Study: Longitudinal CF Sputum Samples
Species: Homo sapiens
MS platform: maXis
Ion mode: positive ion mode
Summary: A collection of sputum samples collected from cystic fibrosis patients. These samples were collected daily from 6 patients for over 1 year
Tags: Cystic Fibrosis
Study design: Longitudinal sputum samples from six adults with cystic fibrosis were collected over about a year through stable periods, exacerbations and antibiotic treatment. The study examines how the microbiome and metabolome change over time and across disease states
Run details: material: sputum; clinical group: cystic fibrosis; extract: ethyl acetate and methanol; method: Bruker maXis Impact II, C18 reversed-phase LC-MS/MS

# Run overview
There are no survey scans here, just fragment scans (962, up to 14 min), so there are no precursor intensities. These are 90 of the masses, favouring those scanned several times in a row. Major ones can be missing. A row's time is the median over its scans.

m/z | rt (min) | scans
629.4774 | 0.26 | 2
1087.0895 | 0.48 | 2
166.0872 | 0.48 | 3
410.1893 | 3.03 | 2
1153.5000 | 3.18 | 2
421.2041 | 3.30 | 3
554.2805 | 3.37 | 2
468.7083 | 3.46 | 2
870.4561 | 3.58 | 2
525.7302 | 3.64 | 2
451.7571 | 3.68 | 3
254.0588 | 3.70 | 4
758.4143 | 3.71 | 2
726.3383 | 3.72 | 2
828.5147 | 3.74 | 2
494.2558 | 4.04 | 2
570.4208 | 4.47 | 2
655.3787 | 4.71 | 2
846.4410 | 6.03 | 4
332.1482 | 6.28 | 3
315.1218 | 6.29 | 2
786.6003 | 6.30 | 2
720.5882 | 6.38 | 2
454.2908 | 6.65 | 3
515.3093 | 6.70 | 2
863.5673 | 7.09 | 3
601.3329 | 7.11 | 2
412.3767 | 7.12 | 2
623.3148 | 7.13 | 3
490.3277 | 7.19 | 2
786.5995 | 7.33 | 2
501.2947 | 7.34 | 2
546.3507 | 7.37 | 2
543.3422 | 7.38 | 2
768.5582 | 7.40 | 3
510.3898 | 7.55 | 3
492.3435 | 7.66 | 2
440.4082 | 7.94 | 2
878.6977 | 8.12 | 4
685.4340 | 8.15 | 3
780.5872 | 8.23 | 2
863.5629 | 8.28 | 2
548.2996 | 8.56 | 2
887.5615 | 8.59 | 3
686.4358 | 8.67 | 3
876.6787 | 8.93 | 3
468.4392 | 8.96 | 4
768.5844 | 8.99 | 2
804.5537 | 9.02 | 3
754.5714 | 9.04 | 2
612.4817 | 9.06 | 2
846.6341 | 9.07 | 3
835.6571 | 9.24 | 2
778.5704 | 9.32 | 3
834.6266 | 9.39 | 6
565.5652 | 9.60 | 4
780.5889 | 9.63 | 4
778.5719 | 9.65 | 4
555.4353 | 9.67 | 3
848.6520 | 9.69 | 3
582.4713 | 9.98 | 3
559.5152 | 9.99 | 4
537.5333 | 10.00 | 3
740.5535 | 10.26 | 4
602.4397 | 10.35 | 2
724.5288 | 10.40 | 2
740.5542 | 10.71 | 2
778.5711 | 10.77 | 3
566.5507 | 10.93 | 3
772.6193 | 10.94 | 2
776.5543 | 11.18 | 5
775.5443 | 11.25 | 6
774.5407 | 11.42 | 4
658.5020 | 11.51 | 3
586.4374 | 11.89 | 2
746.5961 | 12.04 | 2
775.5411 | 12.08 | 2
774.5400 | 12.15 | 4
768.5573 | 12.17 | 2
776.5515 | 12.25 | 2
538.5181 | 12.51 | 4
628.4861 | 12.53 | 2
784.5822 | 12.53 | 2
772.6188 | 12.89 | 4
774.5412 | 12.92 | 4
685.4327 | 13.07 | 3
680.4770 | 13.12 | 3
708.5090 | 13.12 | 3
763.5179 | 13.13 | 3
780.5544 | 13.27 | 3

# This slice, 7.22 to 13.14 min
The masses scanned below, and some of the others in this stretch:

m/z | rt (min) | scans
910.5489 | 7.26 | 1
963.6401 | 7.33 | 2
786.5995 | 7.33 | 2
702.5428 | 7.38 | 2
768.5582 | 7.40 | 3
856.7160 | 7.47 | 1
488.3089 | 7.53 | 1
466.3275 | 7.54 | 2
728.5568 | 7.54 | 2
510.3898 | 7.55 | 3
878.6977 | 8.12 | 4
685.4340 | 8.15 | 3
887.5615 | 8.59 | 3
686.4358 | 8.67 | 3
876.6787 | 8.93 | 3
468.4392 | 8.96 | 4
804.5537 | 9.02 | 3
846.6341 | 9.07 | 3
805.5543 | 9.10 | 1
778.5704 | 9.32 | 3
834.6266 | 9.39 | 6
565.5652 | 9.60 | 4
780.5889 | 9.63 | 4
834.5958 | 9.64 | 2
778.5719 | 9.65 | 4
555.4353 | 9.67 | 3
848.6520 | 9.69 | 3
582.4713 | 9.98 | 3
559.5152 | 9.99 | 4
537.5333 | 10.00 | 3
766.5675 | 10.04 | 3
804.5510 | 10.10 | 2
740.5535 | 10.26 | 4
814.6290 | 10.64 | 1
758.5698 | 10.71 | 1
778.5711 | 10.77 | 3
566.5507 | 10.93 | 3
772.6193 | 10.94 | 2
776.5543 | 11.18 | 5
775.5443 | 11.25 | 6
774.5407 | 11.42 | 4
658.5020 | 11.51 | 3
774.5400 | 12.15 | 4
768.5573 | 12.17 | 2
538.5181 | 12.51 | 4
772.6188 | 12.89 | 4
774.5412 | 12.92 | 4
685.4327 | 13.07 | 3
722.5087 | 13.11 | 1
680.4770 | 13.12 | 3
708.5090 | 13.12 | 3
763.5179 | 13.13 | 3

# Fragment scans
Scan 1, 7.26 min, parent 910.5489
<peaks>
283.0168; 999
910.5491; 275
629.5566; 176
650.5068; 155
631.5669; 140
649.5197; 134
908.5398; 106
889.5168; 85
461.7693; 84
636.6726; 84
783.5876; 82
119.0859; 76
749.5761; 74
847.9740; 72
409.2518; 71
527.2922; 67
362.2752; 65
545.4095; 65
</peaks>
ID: A weak lead: PI 38:4, C47H83O13P, [M+Na]+. The selected precursor is its M+1 isotope peak.

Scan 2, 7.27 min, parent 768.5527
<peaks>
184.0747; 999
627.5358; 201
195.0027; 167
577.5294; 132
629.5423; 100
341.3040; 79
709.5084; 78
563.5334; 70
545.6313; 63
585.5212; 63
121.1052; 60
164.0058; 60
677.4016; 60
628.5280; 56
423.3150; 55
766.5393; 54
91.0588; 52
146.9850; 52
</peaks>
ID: Composition C43H79NO8P+; not identified further. Class: Glycerophospholipids.
Fragment ions:
- 341.3040 C21H41O3+
- 577.5294 C34H74O4P+
- 585.5212 C39H69O3+
- 627.5358 C41H71O4+
- 628.5280 C40H70NO4+

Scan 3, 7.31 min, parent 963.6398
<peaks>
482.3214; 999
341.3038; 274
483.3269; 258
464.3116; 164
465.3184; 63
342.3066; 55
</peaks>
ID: Composition C46H97N2O14P2+; not identified further.
Fragment ions:
- 341.3038 C21H41O3+
- 464.3116 C23H47NO6P+

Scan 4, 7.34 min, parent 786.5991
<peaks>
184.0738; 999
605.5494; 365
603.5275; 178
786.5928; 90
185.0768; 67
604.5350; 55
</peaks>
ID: Level 3: PC 36:2 | C44H84NO8P | [M+H]+.
Fragment ions:
- 605.5494 C39H73O4+
- 786.5928 precursor

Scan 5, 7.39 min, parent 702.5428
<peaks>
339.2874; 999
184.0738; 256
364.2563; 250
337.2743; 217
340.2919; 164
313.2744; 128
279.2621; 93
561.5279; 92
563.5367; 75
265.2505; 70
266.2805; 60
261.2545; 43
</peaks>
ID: Composition C39H77NO7P+; not identified further.
Fragment ions:
- 265.2505 C18H33O+
- 313.2744 C19H37O3+
- 337.2743 C21H37O3+
- 339.2874 C21H39O3+
- 563.5367 C37H71O3+

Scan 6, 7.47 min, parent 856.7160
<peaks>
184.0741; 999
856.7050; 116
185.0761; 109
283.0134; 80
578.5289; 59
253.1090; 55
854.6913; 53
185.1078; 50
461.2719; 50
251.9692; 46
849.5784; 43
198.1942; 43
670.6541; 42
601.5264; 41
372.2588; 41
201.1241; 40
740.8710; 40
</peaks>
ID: Lipid: PC O-42:2 (C50H98NO7P, [M+H]+).
Fragment ions:
- 578.5289 C33H73NO4P+
- 856.7050 precursor

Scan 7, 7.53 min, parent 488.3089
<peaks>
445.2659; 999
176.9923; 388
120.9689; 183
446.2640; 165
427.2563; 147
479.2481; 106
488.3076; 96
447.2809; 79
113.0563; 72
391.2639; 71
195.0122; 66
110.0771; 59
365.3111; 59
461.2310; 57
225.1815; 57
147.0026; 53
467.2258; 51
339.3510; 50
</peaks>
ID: A weak lead: LPE O-18:1, C23H48NO6P, [M+Na]+.
Fragment ions:
- 113.0563 C4H10NaO2+
- 120.9689 C2H2O4P+
- 176.9923 C3H7NaO5P+
- 225.1815 C12H26NaO2+
- 427.2563 C21H41NaO5P+ (C2H7NO lost)
- 445.2659 C21H43NaO6P+ (C2H5N lost)
- 446.2640 C20H42NNaO6P+ (C3H6 lost)
- 447.2809 C21H45NaO6P+ (C2H3N lost)
- 488.3076 precursor

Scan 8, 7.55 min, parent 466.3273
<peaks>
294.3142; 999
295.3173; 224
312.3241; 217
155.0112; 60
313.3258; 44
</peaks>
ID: Appears at about the same time as scan 7, and together they fit one molecule, C23H48NO6P, as [M+Na]+ there and [M+H]+ here. That would make the ion C23H49NO6P+.
Fragment ions:
- 294.3142 C20H40N+
- 312.3241 C20H42NO+

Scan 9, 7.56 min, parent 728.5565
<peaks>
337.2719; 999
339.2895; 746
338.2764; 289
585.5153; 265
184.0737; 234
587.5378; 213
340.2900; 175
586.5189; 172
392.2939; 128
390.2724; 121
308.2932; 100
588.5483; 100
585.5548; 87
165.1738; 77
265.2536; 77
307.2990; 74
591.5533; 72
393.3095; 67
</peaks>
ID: Composition C41H79NO7P+; not identified further. Class: Glycerophospholipids.
Fragment ions:
- 307.2990 C21H39O+
- 308.2932 C20H38NO+
- 337.2719 C21H37O3+
- 339.2895 C21H39O3+
- 392.2939 C27H38NO+
- 586.5189 C38H68NO3+
- 587.5378 C39H71O3+
- 588.5483 C35H75NO3P+

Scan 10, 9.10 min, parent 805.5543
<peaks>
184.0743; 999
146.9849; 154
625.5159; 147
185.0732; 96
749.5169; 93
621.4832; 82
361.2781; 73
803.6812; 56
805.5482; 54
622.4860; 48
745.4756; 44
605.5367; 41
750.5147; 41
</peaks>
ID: Probably PC 38:7, C46H78NO8P, as [M+H]+. The selected precursor is its M+1 isotope peak.

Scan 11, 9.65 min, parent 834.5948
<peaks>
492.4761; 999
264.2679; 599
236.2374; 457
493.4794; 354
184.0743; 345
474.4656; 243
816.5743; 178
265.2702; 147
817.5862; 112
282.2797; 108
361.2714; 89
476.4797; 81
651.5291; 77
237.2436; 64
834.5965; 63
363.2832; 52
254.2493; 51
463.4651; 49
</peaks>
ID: C44H84NO13+ fits the precursor's mass; [M+H]+ of C44H83NO13. Structure not assigned.
Fragment ions:
- 236.2374 C16H30N+
- 264.2679 C18H34N+
- 282.2797 C18H36NO+
- 361.2714 C23H37O3+
- 474.4656 C32H60NO+
- 476.4797 C32H62NO+
- 492.4761 C32H62NO2+
- 817.5862 C44H83NO12+•
- 834.5965 precursor

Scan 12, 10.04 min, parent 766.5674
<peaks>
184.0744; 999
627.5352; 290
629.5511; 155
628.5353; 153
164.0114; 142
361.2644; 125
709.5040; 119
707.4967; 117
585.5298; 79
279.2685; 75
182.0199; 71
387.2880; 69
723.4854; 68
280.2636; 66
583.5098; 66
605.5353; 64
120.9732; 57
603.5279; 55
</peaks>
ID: Ion formula probably C44H81NO7P+. A better scan would help confirm this.
Fragment ions:
- 182.0199 C4H9NO5P+
- 279.2685 C19H35O+
- 280.2636 C18H34NO+
- 387.2880 C25H39O3+
- 627.5352 C41H71O4+
- 629.5511 C41H73O4+
- 707.4967 C41H72O7P+ (C3H9N lost)
- 709.5040 C40H72NO7P+•

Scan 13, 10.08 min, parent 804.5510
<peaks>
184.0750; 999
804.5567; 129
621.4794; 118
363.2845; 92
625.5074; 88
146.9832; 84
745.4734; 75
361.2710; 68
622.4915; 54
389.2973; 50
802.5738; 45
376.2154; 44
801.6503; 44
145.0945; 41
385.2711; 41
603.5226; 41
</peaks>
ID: Likely formula C46H78NO8P ([M+H]+, ion C46H79NO8P+). Class: Glycerophospholipids.
Fragment ions:
- 146.9832 C4H4O4P+
- 361.2710 C23H37O3+
- 804.5567 precursor

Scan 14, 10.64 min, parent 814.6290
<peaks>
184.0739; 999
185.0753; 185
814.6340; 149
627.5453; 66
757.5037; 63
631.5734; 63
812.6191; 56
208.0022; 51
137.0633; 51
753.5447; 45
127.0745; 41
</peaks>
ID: Likely formula C46H88NO8P ([M+H]+, ion C46H89NO8P+).
Fragment ions:
- 127.0745 C7H11O2+
- 627.5453 C38H76O4P+
- 814.6340 precursor

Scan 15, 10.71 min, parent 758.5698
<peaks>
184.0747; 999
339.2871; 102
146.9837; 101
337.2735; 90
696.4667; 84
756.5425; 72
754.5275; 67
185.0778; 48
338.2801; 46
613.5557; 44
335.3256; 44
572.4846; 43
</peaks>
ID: Likely formula C42H80NO8P ([M+H]+, ion C42H81NO8P+).
Fragment ions:
- 146.9837 C4H4O4P+
- 337.2735 C21H37O3+
- 338.2801 C17H41NO3P+
- 339.2871 C21H39O3+
- 613.5557 C41H73O3+

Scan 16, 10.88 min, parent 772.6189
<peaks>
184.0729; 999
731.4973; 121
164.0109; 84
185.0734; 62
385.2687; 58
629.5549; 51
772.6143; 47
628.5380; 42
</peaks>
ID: Likely formula C44H86NO7P ([M+H]+, ion C44H87NO7P+). Class: Glycerophospholipids.
Fragment ions:
- 164.0109 C4H7NO4P+
- 385.2687 C18H42O6P+
- 628.5380 C37H75NO4P+
- 772.6143 precursor

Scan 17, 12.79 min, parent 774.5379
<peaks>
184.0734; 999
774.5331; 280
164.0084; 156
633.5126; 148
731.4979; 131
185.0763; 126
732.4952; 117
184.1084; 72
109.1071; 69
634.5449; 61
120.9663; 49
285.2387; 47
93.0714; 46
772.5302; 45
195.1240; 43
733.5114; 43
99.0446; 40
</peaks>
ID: Ion formula probably C45H77NO7P+. Class: Glycerophospholipids.
Fragment ions:
- 99.0446 C5H7O2+
- 184.1084 C6H19NO3P+
- 731.4979 C43H72O7P+ (C2H5N lost)
- 732.4952 C42H71NO7P+ (C3H6 lost)
- 733.5114 C43H74O7P+ (C2H3N lost)

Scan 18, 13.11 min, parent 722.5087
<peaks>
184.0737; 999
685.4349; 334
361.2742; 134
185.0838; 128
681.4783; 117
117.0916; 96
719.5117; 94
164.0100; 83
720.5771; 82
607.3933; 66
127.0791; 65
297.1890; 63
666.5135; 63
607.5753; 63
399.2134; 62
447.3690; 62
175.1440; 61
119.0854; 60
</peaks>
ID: Ion formula probably C41H73NO7P+.
Fragment ions:
- 117.0916 C6H13O2+
- 119.0854 C9H11+
- 164.0100 C4H7NO4P+
- 185.0838 C12H11NO+•
- 361.2742 C23H37O3+

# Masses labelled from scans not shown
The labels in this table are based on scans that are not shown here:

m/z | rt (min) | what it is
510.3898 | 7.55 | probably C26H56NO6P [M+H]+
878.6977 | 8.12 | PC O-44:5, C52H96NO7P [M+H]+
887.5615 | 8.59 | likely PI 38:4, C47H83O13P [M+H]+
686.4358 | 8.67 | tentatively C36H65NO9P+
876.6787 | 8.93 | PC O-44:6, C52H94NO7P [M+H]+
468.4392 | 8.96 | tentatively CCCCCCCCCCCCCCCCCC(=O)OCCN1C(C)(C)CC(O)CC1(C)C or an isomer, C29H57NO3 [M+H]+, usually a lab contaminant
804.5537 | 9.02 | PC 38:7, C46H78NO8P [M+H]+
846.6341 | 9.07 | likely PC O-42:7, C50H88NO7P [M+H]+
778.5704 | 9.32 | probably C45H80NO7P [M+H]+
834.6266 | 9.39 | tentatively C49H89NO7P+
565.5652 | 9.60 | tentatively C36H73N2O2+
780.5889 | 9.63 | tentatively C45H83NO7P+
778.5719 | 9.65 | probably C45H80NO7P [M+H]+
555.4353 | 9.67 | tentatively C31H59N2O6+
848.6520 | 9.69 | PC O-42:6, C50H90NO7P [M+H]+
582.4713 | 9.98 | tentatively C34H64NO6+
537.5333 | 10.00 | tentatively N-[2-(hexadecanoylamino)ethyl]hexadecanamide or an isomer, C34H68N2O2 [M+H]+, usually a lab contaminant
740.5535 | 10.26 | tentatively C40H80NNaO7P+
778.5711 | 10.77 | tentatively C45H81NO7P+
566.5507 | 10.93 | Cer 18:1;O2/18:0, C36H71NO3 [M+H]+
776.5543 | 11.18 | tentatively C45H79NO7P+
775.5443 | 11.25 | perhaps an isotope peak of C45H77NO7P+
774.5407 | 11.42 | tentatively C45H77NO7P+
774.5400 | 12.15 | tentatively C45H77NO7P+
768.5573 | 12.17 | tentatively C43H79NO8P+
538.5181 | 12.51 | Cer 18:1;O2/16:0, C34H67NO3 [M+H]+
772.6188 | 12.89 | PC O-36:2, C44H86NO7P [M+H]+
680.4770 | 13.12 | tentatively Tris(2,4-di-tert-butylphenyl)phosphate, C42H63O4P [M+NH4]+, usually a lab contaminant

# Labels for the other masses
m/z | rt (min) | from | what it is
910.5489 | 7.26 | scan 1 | perhaps an isotope peak of C47H83NaO13P+
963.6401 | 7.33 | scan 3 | C46H97N2O14P2+
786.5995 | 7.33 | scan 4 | PC 36:2, C44H84NO8P [M+H]+
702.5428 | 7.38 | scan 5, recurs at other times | C39H77NO7P+ (perhaps background, or a peak's tail)
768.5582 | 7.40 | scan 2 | C43H79NO8P+
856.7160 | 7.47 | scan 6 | PC O-42:2, C50H98NO7P [M+H]+
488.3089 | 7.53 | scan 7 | tentatively LPE O-18:1, C23H48NO6P [M+Na]+
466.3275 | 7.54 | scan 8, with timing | probably [M+H]+ of the molecule that gives 488.3089 (tentatively LPE O-18:1)
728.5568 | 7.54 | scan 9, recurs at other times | C41H79NO7P+ (perhaps background, or a peak's tail)
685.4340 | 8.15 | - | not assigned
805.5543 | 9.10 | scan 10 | perhaps an isotope peak of C46H79NO8P+
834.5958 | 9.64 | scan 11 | probably C44H83NO13 [M+H]+
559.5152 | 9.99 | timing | probably [M+Na]+ of the molecule that gives 537.5333 (tentatively N-[2-(hexadecanoylamino)ethyl]hexadecanamide or an isomer), usually a lab contaminant
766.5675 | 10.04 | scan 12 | tentatively C44H81NO7P+
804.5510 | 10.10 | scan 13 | probably C46H78NO8P [M+H]+
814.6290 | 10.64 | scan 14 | probably C46H88NO8P [M+H]+
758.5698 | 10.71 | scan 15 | probably C42H80NO8P [M+H]+
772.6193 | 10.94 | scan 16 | probably C44H86NO7P [M+H]+
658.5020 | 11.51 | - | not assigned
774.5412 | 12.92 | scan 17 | tentatively C45H77NO7P+
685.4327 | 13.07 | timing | probably [M+Na]+ of the molecule that gives 680.4770 (tentatively Tris(2,4-di-tert-butylphenyl)phosphate), usually a lab contaminant
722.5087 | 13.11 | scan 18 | tentatively C41H73NO7P+
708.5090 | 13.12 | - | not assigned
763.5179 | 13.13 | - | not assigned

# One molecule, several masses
- At 7.53 min, 2 masses probably come from one molecule, tentatively LPE O-18:1 (C23H48NO6P): 488.3089 [M+Na]+ and 466.3275 [M+H]+.
- At 10.00 min, 2 masses probably come from one molecule, tentatively N-[2-(hexadecanoylamino)ethyl]hexadecanamide or an isomer (C34H68N2O2), usually a lab contaminant: 537.5333 [M+H]+ and 559.5152 [M+Na]+.
- At 13.12 min, 2 masses probably come from one molecule, tentatively Tris(2,4-di-tert-butylphenyl)phosphate (C42H63O4P), usually a lab contaminant: 680.4770 [M+NH4]+ and 685.4327 [M+Na]+.